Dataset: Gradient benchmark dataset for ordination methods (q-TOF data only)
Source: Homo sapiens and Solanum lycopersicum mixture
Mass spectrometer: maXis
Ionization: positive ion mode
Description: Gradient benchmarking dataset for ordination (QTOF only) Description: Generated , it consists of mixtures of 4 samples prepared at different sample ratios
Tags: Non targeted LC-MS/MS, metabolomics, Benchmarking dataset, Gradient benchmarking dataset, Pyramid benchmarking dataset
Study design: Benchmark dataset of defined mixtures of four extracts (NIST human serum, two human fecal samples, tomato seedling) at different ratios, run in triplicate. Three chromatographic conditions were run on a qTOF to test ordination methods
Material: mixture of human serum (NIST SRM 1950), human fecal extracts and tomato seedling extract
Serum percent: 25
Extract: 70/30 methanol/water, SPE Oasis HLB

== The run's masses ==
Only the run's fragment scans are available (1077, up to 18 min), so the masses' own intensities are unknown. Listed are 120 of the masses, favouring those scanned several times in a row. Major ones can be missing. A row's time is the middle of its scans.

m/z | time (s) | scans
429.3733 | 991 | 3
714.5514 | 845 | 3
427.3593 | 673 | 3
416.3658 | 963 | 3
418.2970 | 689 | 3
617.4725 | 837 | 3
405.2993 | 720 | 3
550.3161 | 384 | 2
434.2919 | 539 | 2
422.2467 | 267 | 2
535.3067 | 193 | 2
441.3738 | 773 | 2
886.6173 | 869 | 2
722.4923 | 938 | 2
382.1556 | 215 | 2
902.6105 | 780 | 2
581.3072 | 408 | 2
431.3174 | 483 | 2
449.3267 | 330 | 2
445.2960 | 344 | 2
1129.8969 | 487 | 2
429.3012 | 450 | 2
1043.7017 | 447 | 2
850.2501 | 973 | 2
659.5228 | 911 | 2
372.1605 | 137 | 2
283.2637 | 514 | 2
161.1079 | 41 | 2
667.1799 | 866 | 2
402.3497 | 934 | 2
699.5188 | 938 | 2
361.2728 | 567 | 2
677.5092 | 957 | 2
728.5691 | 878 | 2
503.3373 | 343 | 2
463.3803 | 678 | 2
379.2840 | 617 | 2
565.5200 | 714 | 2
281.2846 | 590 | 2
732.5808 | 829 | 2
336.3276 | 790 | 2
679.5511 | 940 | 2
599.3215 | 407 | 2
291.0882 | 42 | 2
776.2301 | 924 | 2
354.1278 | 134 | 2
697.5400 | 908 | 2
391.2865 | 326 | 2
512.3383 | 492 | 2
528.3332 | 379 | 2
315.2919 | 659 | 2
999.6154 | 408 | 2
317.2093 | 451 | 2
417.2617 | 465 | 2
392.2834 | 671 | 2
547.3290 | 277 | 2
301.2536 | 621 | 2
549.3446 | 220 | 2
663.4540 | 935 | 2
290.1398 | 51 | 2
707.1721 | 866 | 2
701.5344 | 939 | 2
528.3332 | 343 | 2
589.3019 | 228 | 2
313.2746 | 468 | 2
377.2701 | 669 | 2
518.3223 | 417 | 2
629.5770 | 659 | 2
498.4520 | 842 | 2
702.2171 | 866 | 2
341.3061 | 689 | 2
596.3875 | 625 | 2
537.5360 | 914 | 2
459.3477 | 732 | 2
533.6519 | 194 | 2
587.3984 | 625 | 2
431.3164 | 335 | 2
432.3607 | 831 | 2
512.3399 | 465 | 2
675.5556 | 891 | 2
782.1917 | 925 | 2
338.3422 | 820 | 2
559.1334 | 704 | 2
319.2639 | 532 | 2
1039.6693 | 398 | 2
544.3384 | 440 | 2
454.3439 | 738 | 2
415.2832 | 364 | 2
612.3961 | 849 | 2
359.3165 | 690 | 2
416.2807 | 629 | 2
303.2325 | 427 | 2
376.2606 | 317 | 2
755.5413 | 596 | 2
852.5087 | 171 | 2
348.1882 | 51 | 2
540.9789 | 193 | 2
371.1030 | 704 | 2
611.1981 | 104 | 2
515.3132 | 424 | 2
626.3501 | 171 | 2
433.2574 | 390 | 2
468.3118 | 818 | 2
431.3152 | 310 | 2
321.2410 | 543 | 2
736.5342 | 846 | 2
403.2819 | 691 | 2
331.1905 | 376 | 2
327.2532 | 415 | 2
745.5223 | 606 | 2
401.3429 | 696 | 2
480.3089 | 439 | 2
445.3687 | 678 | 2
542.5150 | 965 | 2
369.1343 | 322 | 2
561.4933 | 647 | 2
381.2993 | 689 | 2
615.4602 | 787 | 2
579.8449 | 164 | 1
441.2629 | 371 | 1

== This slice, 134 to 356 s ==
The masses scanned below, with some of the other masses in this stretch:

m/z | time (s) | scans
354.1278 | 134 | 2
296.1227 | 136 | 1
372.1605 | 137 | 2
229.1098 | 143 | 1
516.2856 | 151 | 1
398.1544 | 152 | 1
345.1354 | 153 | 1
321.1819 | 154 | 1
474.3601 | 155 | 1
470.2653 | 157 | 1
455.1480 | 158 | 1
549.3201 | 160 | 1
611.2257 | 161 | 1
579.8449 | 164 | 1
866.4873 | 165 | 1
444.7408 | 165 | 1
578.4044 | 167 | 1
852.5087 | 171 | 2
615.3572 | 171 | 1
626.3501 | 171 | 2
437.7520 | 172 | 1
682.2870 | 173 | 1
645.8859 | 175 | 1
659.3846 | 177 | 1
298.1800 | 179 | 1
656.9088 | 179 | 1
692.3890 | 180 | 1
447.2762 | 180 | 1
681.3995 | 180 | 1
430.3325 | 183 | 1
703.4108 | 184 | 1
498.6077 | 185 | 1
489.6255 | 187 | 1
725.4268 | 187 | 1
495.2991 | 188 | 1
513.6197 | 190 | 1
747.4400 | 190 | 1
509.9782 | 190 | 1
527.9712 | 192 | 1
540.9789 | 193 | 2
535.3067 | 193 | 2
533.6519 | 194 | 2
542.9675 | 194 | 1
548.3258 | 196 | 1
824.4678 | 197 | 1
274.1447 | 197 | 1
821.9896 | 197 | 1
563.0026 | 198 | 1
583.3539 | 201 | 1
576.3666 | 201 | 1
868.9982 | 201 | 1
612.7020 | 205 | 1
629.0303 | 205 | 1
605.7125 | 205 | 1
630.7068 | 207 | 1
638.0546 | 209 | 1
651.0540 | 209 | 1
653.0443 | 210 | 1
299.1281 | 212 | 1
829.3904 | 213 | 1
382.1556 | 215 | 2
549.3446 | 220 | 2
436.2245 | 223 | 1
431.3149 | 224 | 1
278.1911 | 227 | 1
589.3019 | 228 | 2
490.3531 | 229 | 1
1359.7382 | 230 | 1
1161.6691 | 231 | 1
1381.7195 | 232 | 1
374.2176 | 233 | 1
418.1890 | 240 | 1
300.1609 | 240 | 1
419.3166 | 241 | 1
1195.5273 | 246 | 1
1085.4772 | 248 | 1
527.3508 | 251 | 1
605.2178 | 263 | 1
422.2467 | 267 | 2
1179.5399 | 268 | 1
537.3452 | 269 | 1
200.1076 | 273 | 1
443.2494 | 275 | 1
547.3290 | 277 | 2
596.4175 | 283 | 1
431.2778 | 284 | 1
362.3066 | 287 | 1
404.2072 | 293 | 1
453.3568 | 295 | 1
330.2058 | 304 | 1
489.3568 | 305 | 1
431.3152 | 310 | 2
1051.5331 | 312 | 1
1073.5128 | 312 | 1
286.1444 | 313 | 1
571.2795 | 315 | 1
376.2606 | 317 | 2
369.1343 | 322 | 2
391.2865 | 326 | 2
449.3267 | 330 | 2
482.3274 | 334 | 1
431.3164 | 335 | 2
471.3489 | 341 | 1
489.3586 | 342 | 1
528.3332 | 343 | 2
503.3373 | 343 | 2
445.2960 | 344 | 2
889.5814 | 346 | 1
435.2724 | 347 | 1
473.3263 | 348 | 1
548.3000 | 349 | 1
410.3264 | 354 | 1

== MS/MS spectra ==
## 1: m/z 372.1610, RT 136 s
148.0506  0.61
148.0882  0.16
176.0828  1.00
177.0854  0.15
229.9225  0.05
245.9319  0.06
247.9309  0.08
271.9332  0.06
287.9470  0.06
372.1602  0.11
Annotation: Tentatively Trazodone, O=c1n(CCCN2CCN(c3cccc(Cl)c3)CC2)nc2ccccn12 (C19H22ClN5O, [M+H]+). This scan alone may not settle the call. (p = 0.50).
Peak assignments:
m/z 148.0506 C7H6N3O+
m/z 148.0882 C7H15ClN+
m/z 372.1602 C19H23ClN5O+ (precursor)
Candidates for C19H22ClN5O [M+H]+, with the chance of each:
Trazodone, O=c1n(CCCN2CCN(c3cccc(Cl)c3)CC2)nc2ccccn12 (0.50)
O=c1n(CCCN2CCN(c3ccc(Cl)cc3)CC2)nc2ccccn12 (0.07)
O=c1n(CCCN2CCN(c3ccccc3Cl)CC2)nc2ccccn12 (0.03)
something else (0.40)

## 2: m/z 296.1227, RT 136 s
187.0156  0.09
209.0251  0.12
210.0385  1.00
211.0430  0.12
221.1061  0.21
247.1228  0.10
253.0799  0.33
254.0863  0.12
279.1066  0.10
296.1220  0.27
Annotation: Likely c1ccc2c(c1)N=C(N1CCNCC1)c1ccccc1S2 (C17H17N3S, [M+H]+). (p = 0.87).
Peak assignments:
m/z 210.0385 C13H8NS+ from *C1=Nc2ccccc2Sc2ccccc21
m/z 221.1061 C15H13N2+ (C2H5NS lost)
m/z 247.1228 C17H15N2+ (H3NS lost)
m/z 253.0799 C15H13N2S+ (C2H5N lost)
m/z 296.1220 C17H18N3S+ (precursor)
Candidates for C17H17N3S [M+H]+, with the chance of each:
c1ccc2c(c1)N=C(N1CCNCC1)c1ccccc1S2 (0.87)
something else (0.13)

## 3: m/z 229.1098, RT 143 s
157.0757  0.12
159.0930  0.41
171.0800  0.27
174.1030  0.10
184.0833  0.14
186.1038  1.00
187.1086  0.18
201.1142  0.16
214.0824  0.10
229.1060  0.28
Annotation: Likely formula C12H12N4O ([M+H]+, ion C12H13N4O+). (p = 0.90).
Peak assignments:
m/z 157.0757 C10H9N2+ (C2H4N2O lost)
m/z 174.1030 C10H12N3+ (C2HNO lost)
m/z 186.1038 C11H12N3+ (HNCO lost)
m/z 201.1142 C11H13N4+ (CO lost)
m/z 229.1060 C12H13N4O+ (precursor)

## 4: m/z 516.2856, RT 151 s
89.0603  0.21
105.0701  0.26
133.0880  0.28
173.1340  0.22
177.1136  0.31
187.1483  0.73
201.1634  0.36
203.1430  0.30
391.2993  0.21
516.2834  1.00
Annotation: Low-mass fragments fit 105.0701 C8H9+, 89.0603 C4H9O2+. Commonly read as 89.0603 (polyethylene glycol unit), though other structures fit.

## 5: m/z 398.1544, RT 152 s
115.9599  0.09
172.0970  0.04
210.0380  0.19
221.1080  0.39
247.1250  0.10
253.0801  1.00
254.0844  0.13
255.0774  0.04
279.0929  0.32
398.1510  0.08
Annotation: Likely O=C(O)COCCN1CCN(C2=Nc3ccccc3Sc3ccccc32)CC1 (C21H23N3O3S, [M+H]+). (p = 0.72).
Peak assignments:
m/z 172.0970 C8H14NO3+
m/z 210.0380 C13H8NS+ from *C1=Nc2ccccc2Sc2ccccc21
m/z 221.1080 C15H13N2+
m/z 247.1250 C14H19N2S+
m/z 253.0801 C15H13N2S+
m/z 255.0774 C14H11N2O3+
m/z 398.1510 C21H24N3O3S+ (precursor)
Candidates for C21H23N3O3S [M+H]+, with the chance of each:
O=C(O)COCCN1CCN(C2=Nc3ccccc3Sc3ccccc32)CC1 (0.72)
something else (0.28)

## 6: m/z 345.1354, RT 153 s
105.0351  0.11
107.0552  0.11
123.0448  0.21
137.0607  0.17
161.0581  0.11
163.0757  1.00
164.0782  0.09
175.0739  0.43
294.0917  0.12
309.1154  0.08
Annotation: Best ion formula, uncertain: C19H21O6+. This scan alone may not settle the call. (p = 0.80).
Peak assignments:
m/z 123.0448 C7H7O2+
m/z 137.0607 C8H9O2+
m/z 163.0757 C10H11O2+

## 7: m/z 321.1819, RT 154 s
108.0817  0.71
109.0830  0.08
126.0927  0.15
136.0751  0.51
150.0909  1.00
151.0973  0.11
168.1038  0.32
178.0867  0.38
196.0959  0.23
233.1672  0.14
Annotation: Likely formula C17H24N2O4 ([M+H]+, ion C17H25N2O4+). (p = 0.88).
Peak assignments:
m/z 108.0817 C7H10N+
m/z 136.0751 C8H10NO+
m/z 150.0909 C9H12NO+
m/z 151.0973 C6H15O4+
m/z 178.0867 C10H12NO2+
m/z 196.0959 C10H14NO3+

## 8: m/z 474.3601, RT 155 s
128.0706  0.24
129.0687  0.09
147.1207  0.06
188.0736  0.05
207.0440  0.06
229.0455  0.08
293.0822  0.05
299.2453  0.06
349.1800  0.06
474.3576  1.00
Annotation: Best ion formula, uncertain: C29H48NO4+.

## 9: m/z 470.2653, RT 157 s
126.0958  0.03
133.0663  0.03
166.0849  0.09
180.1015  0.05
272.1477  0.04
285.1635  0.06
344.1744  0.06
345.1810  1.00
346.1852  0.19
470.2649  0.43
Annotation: Best ion formula, uncertain: C26H36N3O5+. May be an in-source fragment. (p = 0.84).
Peak assignments:
m/z 180.1015 C10H14NO2+
m/z 345.1810 C19H25N2O4+
m/z 470.2649 C26H36N3O5+ (precursor)

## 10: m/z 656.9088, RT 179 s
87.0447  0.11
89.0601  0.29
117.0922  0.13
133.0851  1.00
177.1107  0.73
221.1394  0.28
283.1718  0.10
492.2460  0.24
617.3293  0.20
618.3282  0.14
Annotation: Low-mass fragments fit 117.0922 C6H13O2+, 89.0601 C4H9O2+, 87.0447 C4H7O2+. Commonly read as 89.0601 (polyethylene glycol unit), though other structures fit.

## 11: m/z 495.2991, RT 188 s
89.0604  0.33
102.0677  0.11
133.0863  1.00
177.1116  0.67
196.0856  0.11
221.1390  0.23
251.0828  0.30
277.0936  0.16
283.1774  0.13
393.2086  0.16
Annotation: Best ion formula, uncertain: C28H39N4O4+. This spectrum alone may not be enough to confirm it. (p = 0.54).
Peak assignments:
m/z 196.0856 C12H10N3+
m/z 251.0828 C15H11N2O2+
m/z 277.0936 C12H13N4O4+
m/z 283.1774 C13H23N4O3+

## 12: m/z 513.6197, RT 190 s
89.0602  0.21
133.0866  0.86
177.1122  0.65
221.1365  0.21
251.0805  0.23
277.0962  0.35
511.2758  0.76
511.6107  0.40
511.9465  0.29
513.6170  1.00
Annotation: Low-mass fragments fit 133.0866 C6H13O3+, 89.0602 C4H9O2+. Commonly read as 133.0866 (polyethylene glycol unit), 89.0602 (polyethylene glycol unit), though other structures fit.

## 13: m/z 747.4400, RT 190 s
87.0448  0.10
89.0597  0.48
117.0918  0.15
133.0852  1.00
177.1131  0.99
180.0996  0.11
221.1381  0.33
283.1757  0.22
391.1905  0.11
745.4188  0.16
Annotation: Low-mass fragments fit 117.0918 C6H13O2+, 89.0597 C4H9O2+, 87.0448 C4H7O2+. Commonly read as 89.0597 (polyethylene glycol unit), though other structures fit.

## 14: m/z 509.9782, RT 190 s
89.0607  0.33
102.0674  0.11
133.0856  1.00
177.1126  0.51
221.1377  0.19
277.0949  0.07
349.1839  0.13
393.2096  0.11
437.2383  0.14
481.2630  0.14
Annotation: Low-mass fragments fit 89.0607 C4H9O2+. Commonly read as 89.0607 (polyethylene glycol unit), though other structures fit.

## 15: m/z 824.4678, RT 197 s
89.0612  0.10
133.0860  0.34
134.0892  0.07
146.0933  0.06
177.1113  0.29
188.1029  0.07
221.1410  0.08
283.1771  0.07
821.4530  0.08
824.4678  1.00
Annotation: Not annotated.

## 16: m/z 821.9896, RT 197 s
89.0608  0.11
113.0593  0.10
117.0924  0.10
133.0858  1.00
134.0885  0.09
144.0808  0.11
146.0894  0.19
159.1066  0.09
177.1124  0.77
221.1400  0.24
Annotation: Low-mass fragments fit 144.0808 C10H10N+, 89.0608 C4H9O2+.

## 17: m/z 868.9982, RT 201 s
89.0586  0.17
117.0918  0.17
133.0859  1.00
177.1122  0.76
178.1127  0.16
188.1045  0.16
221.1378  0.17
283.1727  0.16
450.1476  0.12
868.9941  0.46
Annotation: Low-mass fragments fit 117.0918 C6H13O2+, 89.0586 C4H9O2+. Commonly read as 89.0586 (polyethylene glycol unit), though other structures fit.

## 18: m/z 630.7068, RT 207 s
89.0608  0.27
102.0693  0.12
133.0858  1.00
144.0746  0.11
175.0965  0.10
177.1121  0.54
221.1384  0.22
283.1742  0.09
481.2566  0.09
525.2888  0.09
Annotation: Low-mass fragments fit 89.0608 C4H9O2+. Commonly read as 89.0608 (polyethylene glycol unit), though other structures fit.

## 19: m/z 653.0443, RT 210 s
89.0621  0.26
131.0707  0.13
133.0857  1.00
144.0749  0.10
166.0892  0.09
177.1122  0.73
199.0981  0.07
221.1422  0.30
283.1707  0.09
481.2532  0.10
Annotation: No annotation.

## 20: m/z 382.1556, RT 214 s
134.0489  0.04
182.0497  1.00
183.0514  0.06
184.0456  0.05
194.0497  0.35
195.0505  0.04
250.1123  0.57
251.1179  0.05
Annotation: Likely CSc1nc(NCC=C(C)C)c2ncn(C3OC(CO)C(O)C3O)c2n1 (C16H23N5O4S, [M+H]+). (p = 0.77).
Peak assignments:
m/z 182.0497 C6H8N5S+
m/z 184.0456 C5H6N5O3+
m/z 250.1123 C11H16N5S+ from *n1cnc2c(NCC=C(C)C)nc(SC)nc21
Candidates for C16H23N5O4S [M+H]+, with the chance of each:
CSc1nc(NCC=C(C)C)c2ncn(C3OC(CO)C(O)C3O)c2n1 (0.77)
something else (0.23)

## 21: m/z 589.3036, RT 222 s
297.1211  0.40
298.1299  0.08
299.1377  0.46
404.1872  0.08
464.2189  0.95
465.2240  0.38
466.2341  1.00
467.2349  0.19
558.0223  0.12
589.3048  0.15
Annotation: Likely formula C33H40N4O6 ([M+H]+, ion C33H41N4O6+). (p = 0.80).
Peak assignments:
m/z 298.1299 C14H20NO6+
m/z 299.1377 C17H19N2O3+
m/z 404.1872 C25H26NO4+
m/z 589.3048 C33H41N4O6+ (precursor)
Candidates for C33H40N4O6 [M+H]+, with the chance of each:
C=CC1=C(C)C(CC2=NC(=Cc3[nH]c(CC4NC(=O)C(C)=C4CC)c(C)c3CCC(=O)O)C(CCC(=O)O)=C2C)NC1=O (0.23)
CCC1=C(C)C(C=c2[nH]c(=Cc3[nH]c(CC4NC(=O)C(C)=C4CC)c(C)c3CCC(=O)O)c(CCC(=O)O)c2C)=NC1=O (0.04)
something else (0.73)

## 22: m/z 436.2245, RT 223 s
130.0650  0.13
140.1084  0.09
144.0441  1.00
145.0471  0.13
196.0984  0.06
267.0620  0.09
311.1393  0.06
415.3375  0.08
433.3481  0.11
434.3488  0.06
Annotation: Best ion formula, uncertain: C25H30N3O4+. (p = 0.66).
Peak assignments:
m/z 130.0650 C9H8N+
m/z 144.0441 C9H6NO+
m/z 196.0984 C10H14NO3+
m/z 311.1393 C18H19N2O3+

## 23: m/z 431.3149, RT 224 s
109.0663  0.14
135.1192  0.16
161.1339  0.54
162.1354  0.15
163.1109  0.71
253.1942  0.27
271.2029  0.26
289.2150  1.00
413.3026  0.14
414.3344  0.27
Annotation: Mass differences fit H2O to 413.3026.

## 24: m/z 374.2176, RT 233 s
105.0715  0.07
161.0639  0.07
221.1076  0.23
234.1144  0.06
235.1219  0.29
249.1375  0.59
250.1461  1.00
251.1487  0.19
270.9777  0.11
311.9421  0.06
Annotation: Not annotated.

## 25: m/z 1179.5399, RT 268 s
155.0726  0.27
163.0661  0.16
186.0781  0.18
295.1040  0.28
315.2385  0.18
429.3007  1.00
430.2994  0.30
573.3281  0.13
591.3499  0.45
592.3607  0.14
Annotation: Best ion formula, uncertain: C55H87O27+. This scan alone may not settle the call. Much of the strong signal is not assigned to this ion.

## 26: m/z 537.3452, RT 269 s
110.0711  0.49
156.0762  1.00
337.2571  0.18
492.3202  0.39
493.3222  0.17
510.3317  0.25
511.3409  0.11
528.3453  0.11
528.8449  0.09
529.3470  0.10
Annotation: Mass differences fit HCN to 510.3317, CH3NO to 492.3202.

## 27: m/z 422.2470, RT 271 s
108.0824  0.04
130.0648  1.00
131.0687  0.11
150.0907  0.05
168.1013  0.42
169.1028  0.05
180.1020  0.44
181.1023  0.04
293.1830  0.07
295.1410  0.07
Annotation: Likely formula C25H31N3O3 ([M+H]+, ion C25H32N3O3+). (p = 0.90).
Peak assignments:
m/z 130.0648 C9H8N+
m/z 150.0907 C9H12NO+
m/z 168.1013 C9H14NO2+
m/z 180.1020 C10H14NO2+

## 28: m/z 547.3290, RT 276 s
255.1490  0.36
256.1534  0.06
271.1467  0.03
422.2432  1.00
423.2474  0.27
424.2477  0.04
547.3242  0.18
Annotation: Likely formula C32H42N4O4 ([M+H]+, ion C32H43N4O4+). (p = 0.80).
Peak assignments:
m/z 255.1490 C16H19N2O+
m/z 422.2432 C25H32N3O3+
m/z 547.3242 C32H43N4O4+ (precursor)

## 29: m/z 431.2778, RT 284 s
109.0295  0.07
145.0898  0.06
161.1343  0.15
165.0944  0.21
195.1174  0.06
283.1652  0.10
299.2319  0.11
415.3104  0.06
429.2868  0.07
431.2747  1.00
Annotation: Mass differences fit C5H8O4 to 299.2319. Low-mass fragments fit 109.0295 C6H5O2+.

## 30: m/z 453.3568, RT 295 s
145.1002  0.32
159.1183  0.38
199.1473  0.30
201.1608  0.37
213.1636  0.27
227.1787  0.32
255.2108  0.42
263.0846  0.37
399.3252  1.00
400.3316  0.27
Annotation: Mass differences fit 3 H2O to 399.3252.

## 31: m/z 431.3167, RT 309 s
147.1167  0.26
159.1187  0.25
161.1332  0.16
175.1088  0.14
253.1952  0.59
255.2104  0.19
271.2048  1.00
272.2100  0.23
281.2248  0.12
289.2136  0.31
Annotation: Likely formula C27H42O4 ([M+H]+, ion C27H43O4+). (p = 0.83).
Peak assignments:
m/z 147.1167 C11H15+
m/z 161.1332 C12H17+
m/z 253.1952 C19H25+
m/z 255.2104 C19H27+
m/z 271.2048 C19H27O+
m/z 281.2248 C21H29+
Candidates for C27H42O4 [M+H]+, with the chance of each:
1beta-Hydroxycrabbogenin, C=C1CCC2(OC1)OC1CC3C4CCC5CC(O)CC(O)C5(C)C4CCC3(C)C1C2C (0.06)
CC1C2C(CC3C4CCC5CC(O)CCC5(C)C4C=CC32C)OC12CCC(C)(O)CO2 (0.05)
Nuatigenin, CC1C2C(CC3C4CC=C5CC(O)CCC5(C)C4CCC32C)OC12CCC(C)(CO)O2 (0.04)
something else (0.85)

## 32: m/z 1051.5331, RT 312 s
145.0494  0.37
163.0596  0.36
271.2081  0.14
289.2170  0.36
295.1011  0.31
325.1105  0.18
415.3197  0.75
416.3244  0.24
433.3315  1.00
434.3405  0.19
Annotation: [M+H]+ of C50H82O23; a weak lead is Gitonin, CC1CCC2(OC1)OC1CC3C4CCC5CC(OC6OC(CO)C(OC7OC(CO)C(O)C(OC8OCC(O)C(O)C8O)C7OC7OC(CO)C(O)C(O)C7O)C(O)C6O)C(O)CC5(C)C4CCC3(C)C1C2C or something close to it. (p = 0.52). Likely class: Steroids and steroid derivatives.
Peak assignments:
m/z 145.0494 C6H9O4+
m/z 163.0596 C6H11O5+
m/z 289.2170 C19H29O2+
m/z 295.1011 C11H19O9+
m/z 325.1105 C12H21O10+
m/z 415.3197 C27H43O3+
m/z 433.3315 C27H45O4+
m/z 434.3405 C27H46O4+•
Candidates for C50H82O23 [M+H]+, with the chance of each:
Gitonin, CC1CCC2(OC1)OC1CC3C4CCC5CC(OC6OC(CO)C(OC7OC(CO)C(O)C(OC8OCC(O)C(O)C8O)C7OC7OC(CO)C(O)C(O)C7O)C(O)C6O)C(O)CC5(C)C4CCC3(C)C1C2C (0.12)
something else (0.88)

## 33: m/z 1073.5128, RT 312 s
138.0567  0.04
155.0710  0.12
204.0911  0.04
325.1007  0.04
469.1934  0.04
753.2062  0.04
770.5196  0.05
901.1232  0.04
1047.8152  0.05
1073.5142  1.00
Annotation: Comes out with scan 32, and together they fit one molecule, C50H82O23, as [M+H]+ there and [M+Na]+ here. [M+Na]+ of C50H82O23; a weak lead is Gitonin, CC1CCC2(OC1)OC1CC3C4CCC5CC(OC6OC(CO)C(OC7OC(CO)C(O)C(OC8OCC(O)C(O)C8O)C7OC7OC(CO)C(O)C(O)C7O)C(O)C6O)C(O)CC5(C)C4CCC3(C)C1C2C or something close to it. Another ion of the same compound would help confirm this. (p = 0.52).
Peak assignments:
m/z 155.0710 C8H11O3+
m/z 1073.5142 C50H82NaO23+ (precursor)

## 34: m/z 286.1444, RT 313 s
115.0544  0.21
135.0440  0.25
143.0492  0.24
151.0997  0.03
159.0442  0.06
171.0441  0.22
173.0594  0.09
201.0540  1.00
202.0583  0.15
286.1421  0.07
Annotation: Level 2: Piperine | C17H19NO3 | [M+H]+ | O=C(C=CC=Cc1ccc2c(c1)OCO2)N1CCCCC1.
Peak assignments:
m/z 115.0544 C9H7+
m/z 135.0440 C8H7O2+
m/z 143.0492 C10H7O+
m/z 159.0442 C10H7O2+
m/z 171.0441 C11H7O2+
m/z 173.0594 C11H9O2+ from *C=CC=Cc1ccc2c(c1)OCO2
m/z 201.0540 C12H9O3+ from *C(=O)C=CC=Cc1ccc2c(c1)OCO2
m/z 286.1421 C17H20NO3+ (precursor)

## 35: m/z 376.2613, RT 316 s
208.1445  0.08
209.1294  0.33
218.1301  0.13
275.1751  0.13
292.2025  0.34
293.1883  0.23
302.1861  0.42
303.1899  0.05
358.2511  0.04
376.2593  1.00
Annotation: [M+H]+ of C21H33N3O3; a weak lead is CC(C)(C)C(=O)Nc1cc(NC(=O)C(C)(C)C)cc(NC(=O)C(C)(C)C)c1 or something close to it. (p = 0.52).
Peak assignments:
m/z 208.1445 C11H18N3O+
m/z 209.1294 C11H17N2O2+
m/z 275.1751 C16H23N2O2+
m/z 292.2025 C16H26N3O2+ (C5H8O lost)
m/z 302.1861 C17H24N3O2+ (C4H10O lost)
m/z 358.2511 C21H32N3O2+ (H2O lost)
m/z 376.2593 C21H34N3O3+ (precursor)
Candidates for C21H33N3O3 [M+H]+, with the chance of each:
CC(C)(C)C(=O)Nc1cc(NC(=O)C(C)(C)C)cc(NC(=O)C(C)(C)C)c1 (0.41)
something else (0.59)

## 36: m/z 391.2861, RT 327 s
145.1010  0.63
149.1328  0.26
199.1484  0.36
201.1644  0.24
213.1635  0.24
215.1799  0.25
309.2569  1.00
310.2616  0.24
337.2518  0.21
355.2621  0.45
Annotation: Neutral formula C24H38O4 ([M+H]+); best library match 12-Ketolithocholic acid, SMILES CC(CCC(=O)O)C1CCC2C3CCC4CC(O)CCC4(C)C3CC(=O)C12C.
Peak assignments:
m/z 145.1010 C11H13+
m/z 149.1328 C11H17+
m/z 199.1484 C15H19+
m/z 201.1644 C15H21+
m/z 213.1635 C16H21+
m/z 215.1799 C16H23+
m/z 309.2569 C23H33+
m/z 337.2518 C24H33O+ (3 H2O lost)
m/z 355.2621 C24H35O2+ (2 H2O lost)

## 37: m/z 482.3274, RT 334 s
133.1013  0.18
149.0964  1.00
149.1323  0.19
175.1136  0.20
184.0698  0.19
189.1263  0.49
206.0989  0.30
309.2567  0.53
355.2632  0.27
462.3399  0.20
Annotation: Best ion formula, uncertain: C27H48NO4S+. This spectrum alone may not be enough to confirm it. (p = 0.55).
Peak assignments:
m/z 133.1013 C10H13+
m/z 149.0964 C10H13O+
m/z 149.1323 C11H17+
m/z 189.1263 C13H17O+
m/z 206.0989 C12H16NS+
m/z 355.2632 C24H35O2+
Candidates for C27H47NO4S [M+H]+, with the chance of each:
CC(CCC(=O)NCCS(C)=O)C1CCC2C3CCC4CC(O)CCC4(C)C3CC(O)C12C (0.05)
CC(CCC(=O)NCCS(C)=O)C1CCC2C3C(O)CC4CC(O)CCC4(C)C3CCC12C (0.05)
something else (0.90)

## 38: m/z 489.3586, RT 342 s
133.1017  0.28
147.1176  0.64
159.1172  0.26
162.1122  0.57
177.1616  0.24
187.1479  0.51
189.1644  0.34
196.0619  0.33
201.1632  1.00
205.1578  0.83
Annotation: C30H48O5, [M+H]+: euscaphic acid or an isomer (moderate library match). CC1CCC2(C(=O)O)CCC3(C)C(=CCC4C5(C)CC(O)C(O)C(C)(C)C5CCC43C)C2C1(C)O.
Peak assignments:
m/z 133.1017 C10H13+
m/z 147.1176 C11H15+
m/z 159.1172 C12H15+
m/z 187.1479 C14H19+
m/z 189.1644 C14H21+
m/z 201.1632 C15H21+
m/z 205.1578 C14H21O+

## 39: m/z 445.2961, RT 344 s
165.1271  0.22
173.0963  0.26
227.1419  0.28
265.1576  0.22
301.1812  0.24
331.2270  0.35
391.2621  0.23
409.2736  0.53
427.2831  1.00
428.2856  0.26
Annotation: Likely formula C27H40O5 ([M+H]+, ion C27H41O5+). (p = 0.88).
Peak assignments:
m/z 165.1271 C11H17O+
m/z 173.0963 C12H13O+
m/z 227.1419 C16H19O+
m/z 301.1812 C19H25O3+
m/z 331.2270 C21H31O3+
m/z 391.2621 C27H35O2+ (3 H2O lost)
m/z 409.2736 C27H37O3+ (2 H2O lost)
m/z 427.2831 C27H39O4+ (H2O lost)
Candidates for C27H40O5 [M+H]+, with the chance of each:
CC1CCC2(OC1)OC1CC3C4CCC5=CC(O)C(O)CC5(C)C4CC(=O)C3(C)C1C2C (0.10)
CC1CCC2(OC1)OC1CC3C4CCC5CC(=O)CCC5(C)C4CC(=O)C3(C)C1(O)C2C (0.05)
something else (0.85)

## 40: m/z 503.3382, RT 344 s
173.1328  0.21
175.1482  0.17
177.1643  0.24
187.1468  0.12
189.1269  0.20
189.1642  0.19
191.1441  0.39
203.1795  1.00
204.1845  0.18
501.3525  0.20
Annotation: [M+H]+ of C30H46O6; probably Medicagenic acid, CC1(C)CCC2(C(=O)O)CCC3(C)C(=CCC4C5(C)CC(O)C(O)C(C)(C(=O)O)C5CCC43C)C2C1 or a near isomer. (p = 0.80). Likely class: Prenol lipids.
Peak assignments:
m/z 173.1328 C13H17+
m/z 175.1482 C13H19+
m/z 177.1643 C13H21+
m/z 187.1468 C14H19+
m/z 189.1269 C13H17O+
m/z 189.1642 C14H21+
m/z 191.1441 C13H19O+
m/z 203.1795 C15H23+
Candidates for C30H46O6 [M+H]+, with the chance of each:
Medicagenic acid, CC1(C)CCC2(C(=O)O)CCC3(C)C(=CCC4C5(C)CC(O)C(O)C(C)(C(=O)O)C5CCC43C)C2C1 (0.38)
something else (0.62)

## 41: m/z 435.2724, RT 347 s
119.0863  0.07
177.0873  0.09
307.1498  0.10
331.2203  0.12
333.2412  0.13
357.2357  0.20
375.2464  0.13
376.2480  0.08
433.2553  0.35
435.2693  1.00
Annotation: Low-mass fragments fit 119.0863 C9H11+.

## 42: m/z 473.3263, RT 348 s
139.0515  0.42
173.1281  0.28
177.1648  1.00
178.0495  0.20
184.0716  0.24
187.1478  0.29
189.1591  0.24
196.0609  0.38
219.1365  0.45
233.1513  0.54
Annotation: Not annotated.

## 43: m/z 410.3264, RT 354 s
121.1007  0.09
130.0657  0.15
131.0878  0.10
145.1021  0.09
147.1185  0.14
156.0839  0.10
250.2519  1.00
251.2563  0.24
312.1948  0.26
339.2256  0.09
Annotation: Best ion formula, uncertain: C24H44NO4+. (p = 0.84).
Peak assignments:
m/z 121.1007 C9H13+
m/z 130.0657 C9H8N+
m/z 145.1021 C11H13+
m/z 250.2519 C17H32N+

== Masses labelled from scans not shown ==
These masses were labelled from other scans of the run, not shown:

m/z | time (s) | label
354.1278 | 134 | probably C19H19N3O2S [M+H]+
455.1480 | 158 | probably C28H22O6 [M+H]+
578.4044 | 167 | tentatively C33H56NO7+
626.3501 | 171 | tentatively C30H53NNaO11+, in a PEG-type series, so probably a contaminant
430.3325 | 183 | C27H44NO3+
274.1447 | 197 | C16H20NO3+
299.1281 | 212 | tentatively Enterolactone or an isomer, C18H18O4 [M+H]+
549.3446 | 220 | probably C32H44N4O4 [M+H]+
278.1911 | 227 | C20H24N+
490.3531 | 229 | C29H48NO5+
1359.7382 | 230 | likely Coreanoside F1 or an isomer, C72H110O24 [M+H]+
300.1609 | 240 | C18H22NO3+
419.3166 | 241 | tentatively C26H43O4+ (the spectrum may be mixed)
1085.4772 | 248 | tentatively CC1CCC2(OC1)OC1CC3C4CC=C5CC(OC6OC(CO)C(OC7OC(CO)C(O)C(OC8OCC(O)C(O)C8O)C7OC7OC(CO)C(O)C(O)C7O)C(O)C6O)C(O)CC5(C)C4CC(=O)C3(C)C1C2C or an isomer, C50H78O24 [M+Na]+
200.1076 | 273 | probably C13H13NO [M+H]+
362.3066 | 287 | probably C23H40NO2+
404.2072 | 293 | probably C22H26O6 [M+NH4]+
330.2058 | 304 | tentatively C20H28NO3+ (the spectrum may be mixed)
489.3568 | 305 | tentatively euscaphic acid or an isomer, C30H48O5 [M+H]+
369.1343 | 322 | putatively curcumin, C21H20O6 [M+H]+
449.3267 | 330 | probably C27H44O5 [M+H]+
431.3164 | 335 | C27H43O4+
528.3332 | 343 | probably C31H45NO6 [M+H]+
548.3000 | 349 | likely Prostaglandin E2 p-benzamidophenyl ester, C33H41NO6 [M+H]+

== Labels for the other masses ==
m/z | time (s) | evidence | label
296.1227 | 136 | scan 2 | likely c1ccc2c(c1)N=C(N1CCNCC1)c1ccccc1S2, C17H17N3S [M+H]+
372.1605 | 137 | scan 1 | tentatively Trazodone, C19H22ClN5O [M+H]+
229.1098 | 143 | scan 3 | probably C12H12N4O [M+H]+
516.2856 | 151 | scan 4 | unknown
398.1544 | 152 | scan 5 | likely O=C(O)COCCN1CCN(C2=Nc3ccccc3Sc3ccccc32)CC1, C21H23N3O3S [M+H]+
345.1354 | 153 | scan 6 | tentatively C19H21O6+
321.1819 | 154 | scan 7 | probably C17H24N2O4 [M+H]+
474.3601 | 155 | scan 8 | tentatively C29H48NO4+
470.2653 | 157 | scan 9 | tentatively C26H36N3O5+
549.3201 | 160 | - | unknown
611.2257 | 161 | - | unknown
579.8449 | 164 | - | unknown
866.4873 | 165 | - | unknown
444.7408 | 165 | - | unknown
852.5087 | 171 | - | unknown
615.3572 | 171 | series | likely an ethoxylated polymer, one of a series with steps of C2H4O
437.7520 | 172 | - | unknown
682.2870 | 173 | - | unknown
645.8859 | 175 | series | likely an ethoxylated polymer, one of a series with steps of C2H4O
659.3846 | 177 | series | likely an ethoxylated polymer, one of a series with steps of C2H4O
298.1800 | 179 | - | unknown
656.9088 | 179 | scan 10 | unknown
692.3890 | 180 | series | likely an ethoxylated polymer, one of a series with steps of C2H4O
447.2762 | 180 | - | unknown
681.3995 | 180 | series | likely an ethoxylated polymer, one of a series with steps of C2H4O
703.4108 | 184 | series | likely an ethoxylated polymer, one of a series with steps of C2H4O
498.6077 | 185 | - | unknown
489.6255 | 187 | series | likely an ethoxylated polymer, one of a series with steps of C2H4O
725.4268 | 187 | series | likely an ethoxylated polymer, one of a series with steps of C2H4O
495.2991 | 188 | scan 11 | tentatively C28H39N4O4+
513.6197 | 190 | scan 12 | unknown
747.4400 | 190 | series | likely an ethoxylated polymer, one of a series with steps of C2H4O
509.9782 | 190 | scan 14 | unknown
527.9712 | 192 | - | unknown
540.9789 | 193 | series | likely an ethoxylated polymer, one of a series with steps of C2H4O
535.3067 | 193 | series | likely an ethoxylated polymer, one of a series with steps of C2H4O
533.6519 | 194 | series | likely an ethoxylated polymer, one of a series with steps of C2H4O
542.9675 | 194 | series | likely an ethoxylated polymer, one of a series with steps of C2H4O
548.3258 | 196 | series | likely an ethoxylated polymer, one of a series with steps of C2H4O
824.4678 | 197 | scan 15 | unknown
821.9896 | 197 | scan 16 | unknown
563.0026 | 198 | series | likely an ethoxylated polymer, one of a series with steps of C2H4O
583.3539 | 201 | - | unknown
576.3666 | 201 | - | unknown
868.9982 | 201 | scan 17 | unknown
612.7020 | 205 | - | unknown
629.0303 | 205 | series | likely an ethoxylated polymer, one of a series with steps of C2H4O
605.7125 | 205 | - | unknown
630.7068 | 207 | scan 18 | unknown
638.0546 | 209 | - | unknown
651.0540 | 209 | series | likely an ethoxylated polymer, one of a series with steps of C2H4O
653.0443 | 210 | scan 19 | unknown
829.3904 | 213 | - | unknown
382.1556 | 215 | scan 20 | likely CSc1nc(NCC=C(C)C)c2ncn(C3OC(CO)C(O)C3O)c2n1, C16H23N5O4S [M+H]+
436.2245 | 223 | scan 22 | tentatively C25H30N3O4+
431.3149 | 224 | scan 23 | unknown
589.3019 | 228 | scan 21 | probably C33H40N4O6 [M+H]+
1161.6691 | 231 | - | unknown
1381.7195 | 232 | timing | probably [M+Na]+ of the molecule that gives 1359.7382 (likely Coreanoside F1 or an isomer)
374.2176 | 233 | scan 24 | unknown
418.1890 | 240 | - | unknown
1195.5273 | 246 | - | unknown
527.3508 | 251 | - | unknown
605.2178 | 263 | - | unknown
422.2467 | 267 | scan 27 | probably C25H31N3O3 [M+H]+
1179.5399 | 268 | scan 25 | tentatively C55H87O27+ (the spectrum may be mixed)
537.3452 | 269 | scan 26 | unknown
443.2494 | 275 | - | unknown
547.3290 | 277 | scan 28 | probably C32H42N4O4 [M+H]+
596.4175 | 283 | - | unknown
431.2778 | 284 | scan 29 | unknown
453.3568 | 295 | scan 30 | unknown
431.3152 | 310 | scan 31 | probably C27H42O4 [M+H]+
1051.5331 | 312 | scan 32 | tentatively Gitonin or an isomer, C50H82O23 [M+H]+
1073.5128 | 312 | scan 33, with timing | probably [M+Na]+ of the molecule that gives 1051.5331 (tentatively Gitonin or an isomer)
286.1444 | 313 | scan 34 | putatively Piperine, C17H19NO3 [M+H]+
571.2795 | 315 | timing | probably [2M+H]+ of the molecule that gives 286.1444 (putatively Piperine)
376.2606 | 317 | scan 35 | tentatively CC(C)(C)C(=O)Nc1cc(NC(=O)C(C)(C)C)cc(NC(=O)C(C)(C)C)c1 or an isomer, C21H33N3O3 [M+H]+, usually a lab contaminant
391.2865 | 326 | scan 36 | putatively 12-Ketolithocholic acid, C24H38O4 [M+H]+
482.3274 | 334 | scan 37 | tentatively C27H48NO4S+
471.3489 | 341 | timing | probably [M+H-H2O]+ of the molecule that gives 489.3586 (tentatively euscaphic acid or an isomer)
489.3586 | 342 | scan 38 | tentatively euscaphic acid or an isomer, C30H48O5 [M+H]+
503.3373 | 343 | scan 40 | likely Medicagenic acid or an isomer, C30H46O6 [M+H]+
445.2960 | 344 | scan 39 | probably C27H40O5 [M+H]+
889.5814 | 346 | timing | probably [2M+H]+ of the molecule that gives 445.2960 (C27H40O5)
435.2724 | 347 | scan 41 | unknown
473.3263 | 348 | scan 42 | unknown
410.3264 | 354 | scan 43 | tentatively C24H44NO4+

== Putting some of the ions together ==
- At 230 s, 2 masses probably come from one molecule, likely Coreanoside F1 or an isomer (C72H110O24): 1359.7382 [M+H]+ and 1381.7195 [M+Na]+.
- At 312 s, 2 masses probably come from one molecule, tentatively Gitonin or an isomer (C50H82O23): 1051.5331 [M+H]+ and 1073.5128 [M+Na]+.
- At 313 s, 2 masses probably come from one molecule, putatively Piperine (C17H19NO3): 286.1444 [M+H]+ and 571.2795 [2M+H]+.
- At 342 s, 2 masses probably come from one molecule, tentatively euscaphic acid or an isomer (C30H48O5): 489.3586 [M+H]+ and 471.3489 [M+H-H2O]+.
- At 344 s, 2 masses probably come from one molecule, C27H40O5: 445.2960 [M+H]+ and 889.5814 [2M+H]+.